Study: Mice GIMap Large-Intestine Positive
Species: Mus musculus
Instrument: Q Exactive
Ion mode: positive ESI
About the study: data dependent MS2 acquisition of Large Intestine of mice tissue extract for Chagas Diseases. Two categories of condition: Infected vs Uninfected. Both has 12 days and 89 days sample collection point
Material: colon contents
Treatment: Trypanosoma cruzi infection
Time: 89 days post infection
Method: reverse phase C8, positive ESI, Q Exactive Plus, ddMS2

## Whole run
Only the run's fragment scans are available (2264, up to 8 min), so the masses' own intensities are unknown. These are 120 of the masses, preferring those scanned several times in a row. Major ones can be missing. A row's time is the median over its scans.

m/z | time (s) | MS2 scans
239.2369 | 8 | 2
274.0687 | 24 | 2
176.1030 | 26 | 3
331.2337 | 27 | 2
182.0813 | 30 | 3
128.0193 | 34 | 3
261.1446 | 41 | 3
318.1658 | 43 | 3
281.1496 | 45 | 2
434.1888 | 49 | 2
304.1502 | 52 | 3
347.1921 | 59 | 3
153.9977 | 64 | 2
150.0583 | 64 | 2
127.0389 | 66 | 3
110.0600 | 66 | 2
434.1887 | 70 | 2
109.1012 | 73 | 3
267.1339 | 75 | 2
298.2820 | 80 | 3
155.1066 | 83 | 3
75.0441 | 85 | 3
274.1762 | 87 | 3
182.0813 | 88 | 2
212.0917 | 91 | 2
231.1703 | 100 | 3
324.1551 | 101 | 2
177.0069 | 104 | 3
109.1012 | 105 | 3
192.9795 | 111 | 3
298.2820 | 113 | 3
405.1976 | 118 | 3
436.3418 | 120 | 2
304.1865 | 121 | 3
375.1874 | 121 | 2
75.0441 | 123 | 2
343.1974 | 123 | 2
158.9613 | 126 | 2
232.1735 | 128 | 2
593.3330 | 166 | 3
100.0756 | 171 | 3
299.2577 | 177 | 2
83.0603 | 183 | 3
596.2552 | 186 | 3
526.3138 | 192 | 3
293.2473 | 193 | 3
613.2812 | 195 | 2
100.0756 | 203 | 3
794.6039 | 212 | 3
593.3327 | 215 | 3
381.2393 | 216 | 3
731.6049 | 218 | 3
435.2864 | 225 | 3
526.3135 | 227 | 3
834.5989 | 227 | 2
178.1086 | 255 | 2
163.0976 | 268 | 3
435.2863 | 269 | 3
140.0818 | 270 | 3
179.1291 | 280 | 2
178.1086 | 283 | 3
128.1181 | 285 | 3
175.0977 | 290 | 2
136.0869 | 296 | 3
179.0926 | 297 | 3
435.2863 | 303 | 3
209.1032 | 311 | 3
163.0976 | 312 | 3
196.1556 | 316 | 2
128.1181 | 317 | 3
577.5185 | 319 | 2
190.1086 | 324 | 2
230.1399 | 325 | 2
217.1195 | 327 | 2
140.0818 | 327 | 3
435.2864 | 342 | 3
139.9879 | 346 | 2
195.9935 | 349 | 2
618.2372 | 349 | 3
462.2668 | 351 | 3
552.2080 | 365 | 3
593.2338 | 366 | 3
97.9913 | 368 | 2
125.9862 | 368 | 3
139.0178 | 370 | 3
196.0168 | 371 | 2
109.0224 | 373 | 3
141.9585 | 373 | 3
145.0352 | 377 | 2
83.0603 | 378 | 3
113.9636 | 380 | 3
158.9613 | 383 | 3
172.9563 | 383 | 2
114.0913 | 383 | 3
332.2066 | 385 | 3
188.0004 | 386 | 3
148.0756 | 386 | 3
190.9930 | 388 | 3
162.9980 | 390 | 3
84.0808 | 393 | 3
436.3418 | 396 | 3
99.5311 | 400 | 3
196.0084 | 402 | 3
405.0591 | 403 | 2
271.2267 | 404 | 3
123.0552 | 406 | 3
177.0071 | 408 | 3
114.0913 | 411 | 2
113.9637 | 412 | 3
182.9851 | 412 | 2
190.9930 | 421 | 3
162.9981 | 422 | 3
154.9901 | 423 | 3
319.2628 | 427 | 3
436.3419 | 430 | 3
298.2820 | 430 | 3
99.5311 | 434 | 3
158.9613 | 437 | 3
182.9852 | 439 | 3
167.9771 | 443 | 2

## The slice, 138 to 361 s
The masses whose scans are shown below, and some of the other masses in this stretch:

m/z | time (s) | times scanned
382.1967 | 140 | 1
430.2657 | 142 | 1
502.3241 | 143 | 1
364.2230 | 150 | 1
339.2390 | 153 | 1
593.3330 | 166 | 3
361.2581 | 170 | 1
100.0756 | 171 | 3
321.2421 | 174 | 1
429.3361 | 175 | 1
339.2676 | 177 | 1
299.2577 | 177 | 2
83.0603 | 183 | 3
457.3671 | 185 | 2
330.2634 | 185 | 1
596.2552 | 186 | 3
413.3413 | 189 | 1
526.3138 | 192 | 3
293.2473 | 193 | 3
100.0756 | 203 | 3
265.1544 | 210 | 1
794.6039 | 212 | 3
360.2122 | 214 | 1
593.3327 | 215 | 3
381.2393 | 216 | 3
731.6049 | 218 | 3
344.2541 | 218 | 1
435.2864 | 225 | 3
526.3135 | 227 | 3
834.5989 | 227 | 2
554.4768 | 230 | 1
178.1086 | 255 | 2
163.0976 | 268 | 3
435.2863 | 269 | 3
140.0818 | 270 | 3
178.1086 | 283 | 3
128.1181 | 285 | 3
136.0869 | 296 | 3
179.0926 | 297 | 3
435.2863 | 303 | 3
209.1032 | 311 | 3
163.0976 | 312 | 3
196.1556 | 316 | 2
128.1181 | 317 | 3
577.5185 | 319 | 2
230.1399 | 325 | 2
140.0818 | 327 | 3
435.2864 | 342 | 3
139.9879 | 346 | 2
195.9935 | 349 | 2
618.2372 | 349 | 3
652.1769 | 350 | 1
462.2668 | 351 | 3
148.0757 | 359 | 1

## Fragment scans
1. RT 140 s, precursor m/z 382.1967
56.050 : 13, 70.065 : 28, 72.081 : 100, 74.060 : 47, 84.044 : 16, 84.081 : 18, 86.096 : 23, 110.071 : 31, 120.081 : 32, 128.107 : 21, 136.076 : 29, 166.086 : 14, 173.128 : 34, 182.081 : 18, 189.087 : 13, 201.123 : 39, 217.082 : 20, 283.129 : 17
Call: [M+H]+ of C18H27N3O6; a weak lead is Thr-Val-Tyr, CC(C)C(NC(=O)C(N)C(C)O)C(=O)NC(Cc1ccc(O)cc1)C(=O)O or something close to it.
Peak formulas, by exact mass: m/z 283.129 C13H19N2O5+ (loss of C5H9NO) | m/z 217.082 C8H13N2O5+ | m/z 201.123 C9H17N2O3+ | m/z 189.087 C7H13N2O4+ | m/z 182.081 C9H12NO3+ | m/z 173.128 C8H17N2O2+ | m/z 166.086 C9H12NO2+ | m/z 136.076 C8H10NO+ | m/z 128.107 C7H14NO+ | m/z 120.081 C8H10N+ | m/z 110.071 C5H8N3+ | m/z 86.096 C5H12N+ | m/z 84.081 C5H10N+ | m/z 84.044 C4H6NO+ | m/z 74.060 C3H8NO+ | m/z 72.081 C4H10N+ | m/z 70.065 C4H8N+ | m/z 56.050 C3H6N+
Candidates for C18H27N3O6 [M+H]+, with the chance of each: 0.19 Thr-Val-Tyr, CC(C)C(NC(=O)C(N)C(C)O)C(=O)NC(Cc1ccc(O)cc1)C(=O)O | 0.05 Val-Thr-Tyr, CC(C)C(N)C(=O)NC(C(=O)NC(Cc1ccc(O)cc1)C(=O)O)C(C)O | 0.05 Ser-Ile-Tyr, CCC(C)C(NC(=O)C(N)CO)C(=O)NC(Cc1ccc(O)cc1)C(=O)O | 0.71 none of these

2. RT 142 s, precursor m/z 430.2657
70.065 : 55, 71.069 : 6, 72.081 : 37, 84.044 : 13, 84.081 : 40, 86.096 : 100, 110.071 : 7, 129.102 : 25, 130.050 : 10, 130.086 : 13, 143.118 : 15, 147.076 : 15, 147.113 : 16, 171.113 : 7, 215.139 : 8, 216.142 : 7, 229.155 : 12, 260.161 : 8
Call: Ion C19H36N5O6+, likely [M+H]+ of C19H35N5O6; structure open.
Peak formulas, by exact mass: m/z 260.161 C11H22N3O4+ | m/z 229.155 C11H21N2O3+ | m/z 215.139 C10H19N2O3+ | m/z 171.113 C8H15N2O2+ | m/z 147.113 C6H15N2O2+ | m/z 147.076 C5H11N2O3+ | m/z 143.118 C7H15N2O+ | m/z 130.086 C6H12NO2+ | m/z 130.050 C5H8NO3+ | m/z 129.102 C6H13N2O+ | m/z 110.071 C5H8N3+ | m/z 86.096 C5H12N+ | m/z 84.081 C5H10N+ | m/z 84.044 C4H6NO+ | m/z 72.081 C4H10N+ | m/z 70.065 C4H8N+

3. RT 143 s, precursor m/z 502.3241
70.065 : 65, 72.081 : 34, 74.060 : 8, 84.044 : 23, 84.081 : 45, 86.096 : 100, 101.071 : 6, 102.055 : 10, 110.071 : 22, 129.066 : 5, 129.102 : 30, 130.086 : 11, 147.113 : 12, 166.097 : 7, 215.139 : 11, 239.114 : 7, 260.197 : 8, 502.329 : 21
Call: Tentative composition C23H44N5O7+.
Peak formulas, by exact mass: m/z 502.329 C23H44N5O7+ precursor | m/z 260.197 C12H26N3O3+ | m/z 239.114 C10H15N4O3+ | m/z 215.139 C10H19N2O3+ | m/z 166.097 C8H12N3O+ | m/z 147.113 C6H15N2O2+ | m/z 130.086 C6H12NO2+ | m/z 129.102 C6H13N2O+ | m/z 129.066 C5H9N2O2+ | m/z 110.071 C5H8N3+ | m/z 102.055 C4H8NO2+ | m/z 101.071 C4H9N2O+ | m/z 86.096 C5H12N+ | m/z 84.081 C5H10N+ | m/z 84.044 C4H6NO+ | m/z 74.060 C3H8NO+ | m/z 72.081 C4H10N+ | m/z 70.065 C4H8N+

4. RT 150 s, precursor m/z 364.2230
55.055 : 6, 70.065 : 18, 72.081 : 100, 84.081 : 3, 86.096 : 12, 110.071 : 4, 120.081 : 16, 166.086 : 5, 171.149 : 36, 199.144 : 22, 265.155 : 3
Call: Likely Val-Val-Phe, CC(C)C(N)C(=O)NC(C(=O)NC(Cc1ccccc1)C(=O)O)C(C)C or a close isomer (C19H29N3O4, [M+H]+). Likely class: Polypeptides.
Peak formulas, by exact mass: m/z 199.144 C10H19N2O2+ | m/z 171.149 C9H19N2O+ | m/z 166.086 C9H12NO2+ | m/z 120.081 C8H10N+ | m/z 86.096 C5H12N+ | m/z 72.081 C4H10N+ | m/z 70.065 C4H8N+ | m/z 55.055 C4H7+

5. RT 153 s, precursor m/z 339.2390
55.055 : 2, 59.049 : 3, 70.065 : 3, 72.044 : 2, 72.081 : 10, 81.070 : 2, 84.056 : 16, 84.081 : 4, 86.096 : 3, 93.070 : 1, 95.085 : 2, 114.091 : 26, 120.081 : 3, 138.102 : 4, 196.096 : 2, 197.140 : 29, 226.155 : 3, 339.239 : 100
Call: Ion C17H31N4O3+, likely [M+H]+ of C17H30N4O3; structure open.
Peak formulas, by exact mass: m/z 339.239 C17H31N4O3+ precursor | m/z 226.155 C11H20N3O2+ | m/z 197.140 C9H17N4O+ | m/z 196.096 C10H14NO3+ | m/z 138.102 C7H12N3+ | m/z 120.081 C8H10N+ | m/z 114.091 C6H12NO+ | m/z 95.085 C7H11+ | m/z 93.070 C7H9+ | m/z 86.096 C5H12N+ | m/z 84.081 C5H10N+ | m/z 84.056 C3H6N3+ | m/z 81.070 C6H9+ | m/z 72.081 C4H10N+ | m/z 72.044 C3H6NO+ | m/z 70.065 C4H8N+ | m/z 59.049 C3H7O+ | m/z 55.055 C4H7+
Candidates for C17H30N4O3 [M+H]+, with the chance of each: 0.16 CC(=O)NCCCCN1CC(C(CCC=C(C)C)C(=O)O)N=C1N (in silico) | 0.84 none of these

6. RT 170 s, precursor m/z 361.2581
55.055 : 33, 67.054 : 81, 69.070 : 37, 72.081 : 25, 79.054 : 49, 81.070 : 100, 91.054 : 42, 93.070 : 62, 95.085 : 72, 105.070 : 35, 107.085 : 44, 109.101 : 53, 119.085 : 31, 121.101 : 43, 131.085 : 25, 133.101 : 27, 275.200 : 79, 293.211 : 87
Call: Fragments with one fitting formula: 133.101 C10H13+, 131.085 C10H11+, 121.101 C9H13+, 119.085 C9H11+, 109.101 C8H13+, 107.085 C8H11+, 105.070 C8H9+, 95.085 C7H11+, 93.070 C7H9+, 91.054 C7H7+, 81.070 C6H9+, 79.054 C6H7+, 72.081 C4H10N+, 69.070 C5H9+, 67.054 C5H7+, 55.055 C4H7+. Formula: undetermined. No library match.

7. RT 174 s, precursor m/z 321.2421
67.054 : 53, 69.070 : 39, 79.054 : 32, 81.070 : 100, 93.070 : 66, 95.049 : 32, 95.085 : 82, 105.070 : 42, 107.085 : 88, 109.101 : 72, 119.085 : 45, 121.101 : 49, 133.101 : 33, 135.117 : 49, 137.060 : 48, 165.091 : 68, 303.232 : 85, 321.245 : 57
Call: Mass differences fit H2O to 303.232. Fragments with one fitting formula: 135.117 C10H15+, 133.101 C10H13+, 121.101 C9H13+, 119.085 C9H11+, 109.101 C8H13+, 107.085 C8H11+, 105.070 C8H9+, 95.085 C7H11+, 95.049 C6H7O+, 93.070 C7H9+, 81.070 C6H9+, 79.054 C6H7+, 69.070 C5H9+, 67.054 C5H7+. Formula: undetermined. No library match.

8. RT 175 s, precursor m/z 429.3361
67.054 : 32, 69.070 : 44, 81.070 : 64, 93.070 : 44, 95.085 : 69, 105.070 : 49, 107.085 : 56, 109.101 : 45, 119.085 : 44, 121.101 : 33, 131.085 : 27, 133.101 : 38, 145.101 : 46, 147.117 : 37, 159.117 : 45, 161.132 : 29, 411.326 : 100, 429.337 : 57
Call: Mass differences fit H2O to 411.326. Fragments with one fitting formula: 161.132 C12H17+, 159.117 C12H15+, 147.117 C11H15+, 145.101 C11H13+, 133.101 C10H13+, 131.085 C10H11+, 121.101 C9H13+, 119.085 C9H11+, 109.101 C8H13+, 107.085 C8H11+, 105.070 C8H9+, 95.085 C7H11+, 93.070 C7H9+, 81.070 C6H9+, 69.070 C5H9+, 67.054 C5H7+. Formula: undetermined. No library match.

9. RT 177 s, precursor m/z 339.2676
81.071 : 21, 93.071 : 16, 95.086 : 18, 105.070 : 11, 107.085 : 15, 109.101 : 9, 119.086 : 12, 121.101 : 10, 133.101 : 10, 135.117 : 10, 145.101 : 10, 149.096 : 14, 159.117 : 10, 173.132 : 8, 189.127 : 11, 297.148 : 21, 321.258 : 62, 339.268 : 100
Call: Tentative composition C24H35O+.
Peak formulas, by exact mass: m/z 339.268 C24H35O+ precursor | m/z 321.258 C24H33+ (loss of H2O) | m/z 189.127 C13H17O+ | m/z 173.132 C13H17+ | m/z 159.117 C12H15+ | m/z 149.096 C10H13O+ | m/z 145.101 C11H13+ | m/z 135.117 C10H15+ | m/z 133.101 C10H13+ | m/z 121.101 C9H13+ | m/z 119.086 C9H11+ | m/z 109.101 C8H13+ | m/z 107.085 C8H11+ | m/z 105.070 C8H9+ | m/z 95.086 C7H11+ | m/z 81.071 C6H9+

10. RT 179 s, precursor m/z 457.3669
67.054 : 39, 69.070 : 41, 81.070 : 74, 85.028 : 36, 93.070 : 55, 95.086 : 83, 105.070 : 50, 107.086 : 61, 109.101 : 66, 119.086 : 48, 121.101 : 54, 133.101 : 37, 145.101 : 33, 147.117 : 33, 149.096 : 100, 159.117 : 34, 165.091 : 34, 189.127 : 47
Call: Fragments with one fitting formula: 159.117 C12H15+, 149.096 C10H13O+, 147.117 C11H15+, 145.101 C11H13+, 133.101 C10H13+, 121.101 C9H13+, 119.086 C9H11+, 109.101 C8H13+, 107.086 C8H11+, 105.070 C8H9+, 95.086 C7H11+, 93.070 C7H9+, 85.028 C4H5O2+, 81.070 C6H9+, 69.070 C5H9+, 67.054 C5H7+. Formula: undetermined. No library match.

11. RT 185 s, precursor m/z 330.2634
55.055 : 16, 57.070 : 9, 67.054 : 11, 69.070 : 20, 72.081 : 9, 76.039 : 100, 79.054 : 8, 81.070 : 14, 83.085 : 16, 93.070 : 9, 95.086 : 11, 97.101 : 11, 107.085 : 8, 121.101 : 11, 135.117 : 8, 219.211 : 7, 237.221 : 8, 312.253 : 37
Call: C18H35NO4, seen as [M+H]+. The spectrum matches 3-hydroxyhexadecanoyl glycine, CCCCCCCCCCCCCC(O)CC(=O)NCC(=O)O (MSI level 2). Chain, branch and double-bond positions are not determined.
Peak formulas, by exact mass: m/z 312.253 C18H34NO3+ (loss of H2O) | m/z 237.221 C16H29O+ (loss of C2H7NO3) | m/z 219.211 C16H27+ | m/z 135.117 C10H15+ | m/z 121.101 C9H13+ | m/z 107.085 C8H11+ | m/z 97.101 C7H13+ | m/z 95.086 C7H11+ | m/z 93.070 C7H9+ | m/z 83.085 C6H11+ | m/z 81.070 C6H9+ | m/z 79.054 C6H7+ | m/z 76.039 C2H6NO2+ | m/z 69.070 C5H9+ | m/z 67.054 C5H7+ | m/z 57.070 C4H9+ | m/z 55.055 C4H7+

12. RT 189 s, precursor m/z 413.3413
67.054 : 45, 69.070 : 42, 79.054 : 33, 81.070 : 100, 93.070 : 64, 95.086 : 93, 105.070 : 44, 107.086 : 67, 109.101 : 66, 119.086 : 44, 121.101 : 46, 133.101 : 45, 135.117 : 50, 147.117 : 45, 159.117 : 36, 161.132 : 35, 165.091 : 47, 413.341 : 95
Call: Fragments with one fitting formula: 161.132 C12H17+, 159.117 C12H15+, 147.117 C11H15+, 135.117 C10H15+, 133.101 C10H13+, 121.101 C9H13+, 119.086 C9H11+, 109.101 C8H13+, 107.086 C8H11+, 105.070 C8H9+, 95.086 C7H11+, 93.070 C7H9+, 81.070 C6H9+, 79.054 C6H7+, 69.070 C5H9+, 67.054 C5H7+. Formula: undetermined. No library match.

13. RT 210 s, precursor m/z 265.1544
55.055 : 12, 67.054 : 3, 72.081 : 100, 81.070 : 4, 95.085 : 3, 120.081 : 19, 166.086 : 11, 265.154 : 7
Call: Likely Valylphenylalanine, CC(C)C(N)C(=O)NC(Cc1ccccc1)C(=O)O or a close isomer (C14H20N2O3, [M+H]+). Likely class: Carboxylic acids and derivatives.
Peak formulas, by exact mass: m/z 265.154 C14H21N2O3+ precursor | m/z 166.086 C9H12NO2+ (loss of C5H9NO) | m/z 120.081 C8H10N+ | m/z 81.070 C6H9+ | m/z 72.081 C4H10N+ | m/z 55.055 C4H7+
Candidates for C14H20N2O3 [M+H]+, with the chance of each: 0.38 Valylphenylalanine, CC(C)C(N)C(=O)NC(Cc1ccccc1)C(=O)O | 0.62 none of these

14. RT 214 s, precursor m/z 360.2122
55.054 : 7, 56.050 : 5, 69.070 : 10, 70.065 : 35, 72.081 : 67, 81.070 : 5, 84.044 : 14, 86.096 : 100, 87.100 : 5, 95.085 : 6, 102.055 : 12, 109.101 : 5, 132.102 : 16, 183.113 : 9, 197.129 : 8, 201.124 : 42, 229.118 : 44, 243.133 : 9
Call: [M+H]+ of C16H29N3O6; a weak lead is Ile-Glu-Val, CCC(C)C(N)C(=O)NC(CCC(=O)O)C(=O)NC(C(=O)O)C(C)C or something close to it.
Peak formulas, by exact mass: m/z 243.133 C11H19N2O4+ | m/z 229.118 C10H17N2O4+ | m/z 201.124 C9H17N2O3+ | m/z 197.129 C10H17N2O2+ | m/z 183.113 C9H15N2O2+ | m/z 132.102 C6H14NO2+ | m/z 109.101 C8H13+ | m/z 102.055 C4H8NO2+ | m/z 95.085 C7H11+ | m/z 86.096 C5H12N+ | m/z 84.044 C4H6NO+ | m/z 81.070 C6H9+ | m/z 72.081 C4H10N+ | m/z 70.065 C4H8N+ | m/z 69.070 C5H9+ | m/z 56.050 C3H6N+ | m/z 55.054 C4H7+
Candidates for C16H29N3O6 [M+H]+, with the chance of each: 0.43 Ile-Glu-Val, CCC(C)C(N)C(=O)NC(CCC(=O)O)C(=O)NC(C(=O)O)C(C)C | 0.09 Leu-Glu-Val, CC(C)CC(N)C(=O)NC(CCC(=O)O)C(=O)NC(C(=O)O)C(C)C | 0.48 none of these

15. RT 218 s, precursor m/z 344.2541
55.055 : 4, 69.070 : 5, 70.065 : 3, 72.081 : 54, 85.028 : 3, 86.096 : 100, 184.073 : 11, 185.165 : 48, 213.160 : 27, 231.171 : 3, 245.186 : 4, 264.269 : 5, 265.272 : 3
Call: Ion C17H34N3O4+, likely [M+H]+ of C17H33N3O4; structure open.
Peak formulas, by exact mass: m/z 245.186 C12H25N2O3+ (loss of C5H9NO) | m/z 213.160 C11H21N2O2+ | m/z 185.165 C10H21N2O+ | m/z 86.096 C5H12N+ | m/z 72.081 C4H10N+ | m/z 69.070 C5H9+ | m/z 55.055 C4H7+
Candidates for C17H33N3O4 [M+H]+, with the chance of each: 0.06 Val-Ile-Ile, CCC(C)C(NC(=O)C(NC(=O)C(N)C(C)C)C(C)CC)C(=O)O | 0.04 Val-Ile-Leu, CCC(C)C(NC(=O)C(N)C(C)C)C(=O)NC(CC(C)C)C(=O)O | 0.03 Val-Leu-Ile, CCC(C)C(NC(=O)C(CC(C)C)NC(=O)C(N)C(C)C)C(=O)O | 0.87 none of these

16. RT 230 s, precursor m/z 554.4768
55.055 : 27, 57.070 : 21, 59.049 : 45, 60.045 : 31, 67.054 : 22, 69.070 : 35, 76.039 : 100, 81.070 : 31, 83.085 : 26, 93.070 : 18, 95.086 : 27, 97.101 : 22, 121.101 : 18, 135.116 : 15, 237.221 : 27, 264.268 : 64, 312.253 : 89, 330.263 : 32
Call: Tentative composition C33H64NO5+.
Peak formulas, by exact mass: m/z 330.263 C18H36NO4+ | m/z 312.253 C18H34NO3+ | m/z 264.268 C18H34N+ | m/z 237.221 C16H29O+ | m/z 135.116 C10H15+ | m/z 121.101 C9H13+ | m/z 97.101 C7H13+ | m/z 95.086 C7H11+ | m/z 93.070 C7H9+ | m/z 83.085 C6H11+ | m/z 81.070 C6H9+ | m/z 76.039 C2H6NO2+ | m/z 69.070 C5H9+ | m/z 67.054 C5H7+ | m/z 60.045 C2H6NO+ | m/z 59.049 C3H7O+ | m/z 57.070 C4H9+ | m/z 55.055 C4H7+

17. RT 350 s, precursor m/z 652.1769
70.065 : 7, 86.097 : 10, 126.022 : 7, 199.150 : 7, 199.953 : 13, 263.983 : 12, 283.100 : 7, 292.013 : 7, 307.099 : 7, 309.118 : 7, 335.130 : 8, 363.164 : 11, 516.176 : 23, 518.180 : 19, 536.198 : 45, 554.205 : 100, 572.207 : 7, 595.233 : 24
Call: Fragments with one fitting formula: 86.097 C5H12N+, 70.065 C4H8N+. Formula: undetermined. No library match.

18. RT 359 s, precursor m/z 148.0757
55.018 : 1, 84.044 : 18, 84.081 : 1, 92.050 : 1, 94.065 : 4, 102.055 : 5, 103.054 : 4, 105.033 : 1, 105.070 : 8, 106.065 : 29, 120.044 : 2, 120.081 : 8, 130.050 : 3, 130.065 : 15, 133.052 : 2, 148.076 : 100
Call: [M+H]+ of C9H9NO; a weak lead is O=C1CCc2ccccc2N1 or something close to it. Likely class: Quinolines and derivatives.
Peak formulas, by exact mass: m/z 148.076 C9H10NO+ precursor | m/z 130.065 C9H8N+ (loss of H2O) | m/z 120.081 C8H10N+ (loss of CO) | m/z 120.044 C7H6NO+ (loss of C2H4) | m/z 106.065 C7H8N+ (loss of C2H2O) | m/z 105.070 C8H9+ (loss of HNCO) | m/z 103.054 C8H7+ (loss of CH3NO) | m/z 94.065 C6H8N+ (loss of C3H2O) | m/z 84.044 C4H6NO+ (loss of C5H4) | m/z 55.018 C3H3O+ (loss of C6H7N)
Candidates for C9H9NO [M+H]+, with the chance of each: 0.41 O=C1CCc2ccccc2N1 | 0.59 none of these

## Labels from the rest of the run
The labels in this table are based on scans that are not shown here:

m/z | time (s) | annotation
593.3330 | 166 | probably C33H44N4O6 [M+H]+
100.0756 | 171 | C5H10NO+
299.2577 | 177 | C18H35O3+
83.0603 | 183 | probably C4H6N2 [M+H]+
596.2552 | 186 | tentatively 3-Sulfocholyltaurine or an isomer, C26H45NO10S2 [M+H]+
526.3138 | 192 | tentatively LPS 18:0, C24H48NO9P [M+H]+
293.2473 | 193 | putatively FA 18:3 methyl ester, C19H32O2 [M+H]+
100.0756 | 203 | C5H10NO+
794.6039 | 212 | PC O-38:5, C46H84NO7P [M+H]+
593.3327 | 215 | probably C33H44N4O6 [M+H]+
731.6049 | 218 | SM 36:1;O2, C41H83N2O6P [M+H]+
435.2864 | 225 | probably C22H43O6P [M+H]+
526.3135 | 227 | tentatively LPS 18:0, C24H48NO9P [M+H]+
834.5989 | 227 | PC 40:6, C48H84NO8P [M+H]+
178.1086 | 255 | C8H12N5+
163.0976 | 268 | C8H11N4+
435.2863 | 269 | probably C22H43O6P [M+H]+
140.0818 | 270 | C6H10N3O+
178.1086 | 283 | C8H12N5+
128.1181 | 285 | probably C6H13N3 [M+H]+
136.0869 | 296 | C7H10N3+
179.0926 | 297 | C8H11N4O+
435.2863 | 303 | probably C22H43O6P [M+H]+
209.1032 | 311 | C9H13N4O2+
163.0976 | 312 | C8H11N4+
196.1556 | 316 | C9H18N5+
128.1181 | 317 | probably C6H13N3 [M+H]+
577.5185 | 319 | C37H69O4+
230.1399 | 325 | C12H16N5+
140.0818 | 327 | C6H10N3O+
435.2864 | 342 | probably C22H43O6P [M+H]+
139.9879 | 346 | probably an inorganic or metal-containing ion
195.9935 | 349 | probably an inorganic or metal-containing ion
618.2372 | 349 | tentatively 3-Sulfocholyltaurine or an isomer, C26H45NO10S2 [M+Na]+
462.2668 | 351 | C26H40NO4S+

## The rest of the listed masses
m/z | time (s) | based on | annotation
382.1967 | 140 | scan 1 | tentatively Thr-Val-Tyr or an isomer, C18H27N3O6 [M+H]+
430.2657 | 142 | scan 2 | probably C19H35N5O6 [M+H]+
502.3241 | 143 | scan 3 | tentatively C23H44N5O7+
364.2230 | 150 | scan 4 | likely Val-Val-Phe or an isomer, C19H29N3O4 [M+H]+
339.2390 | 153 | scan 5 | probably C17H30N4O3 [M+H]+
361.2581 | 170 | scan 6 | unlabelled
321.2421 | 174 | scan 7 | unlabelled
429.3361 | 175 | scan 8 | unlabelled
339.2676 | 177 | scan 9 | tentatively C24H35O+
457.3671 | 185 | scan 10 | unlabelled
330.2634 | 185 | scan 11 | putatively 3-hydroxyhexadecanoyl glycine or an isomer, C18H35NO4 [M+H]+
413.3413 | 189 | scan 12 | unlabelled
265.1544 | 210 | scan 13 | likely Valylphenylalanine or an isomer, C14H20N2O3 [M+H]+
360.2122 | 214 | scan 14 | tentatively Ile-Glu-Val or an isomer, C16H29N3O6 [M+H]+
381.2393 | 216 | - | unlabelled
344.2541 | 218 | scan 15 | probably C17H33N3O4 [M+H]+
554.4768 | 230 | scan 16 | tentatively C33H64NO5+
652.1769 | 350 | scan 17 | unlabelled
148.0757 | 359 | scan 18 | tentatively O=C1CCc2ccccc2N1 or an isomer, C9H9NO [M+H]+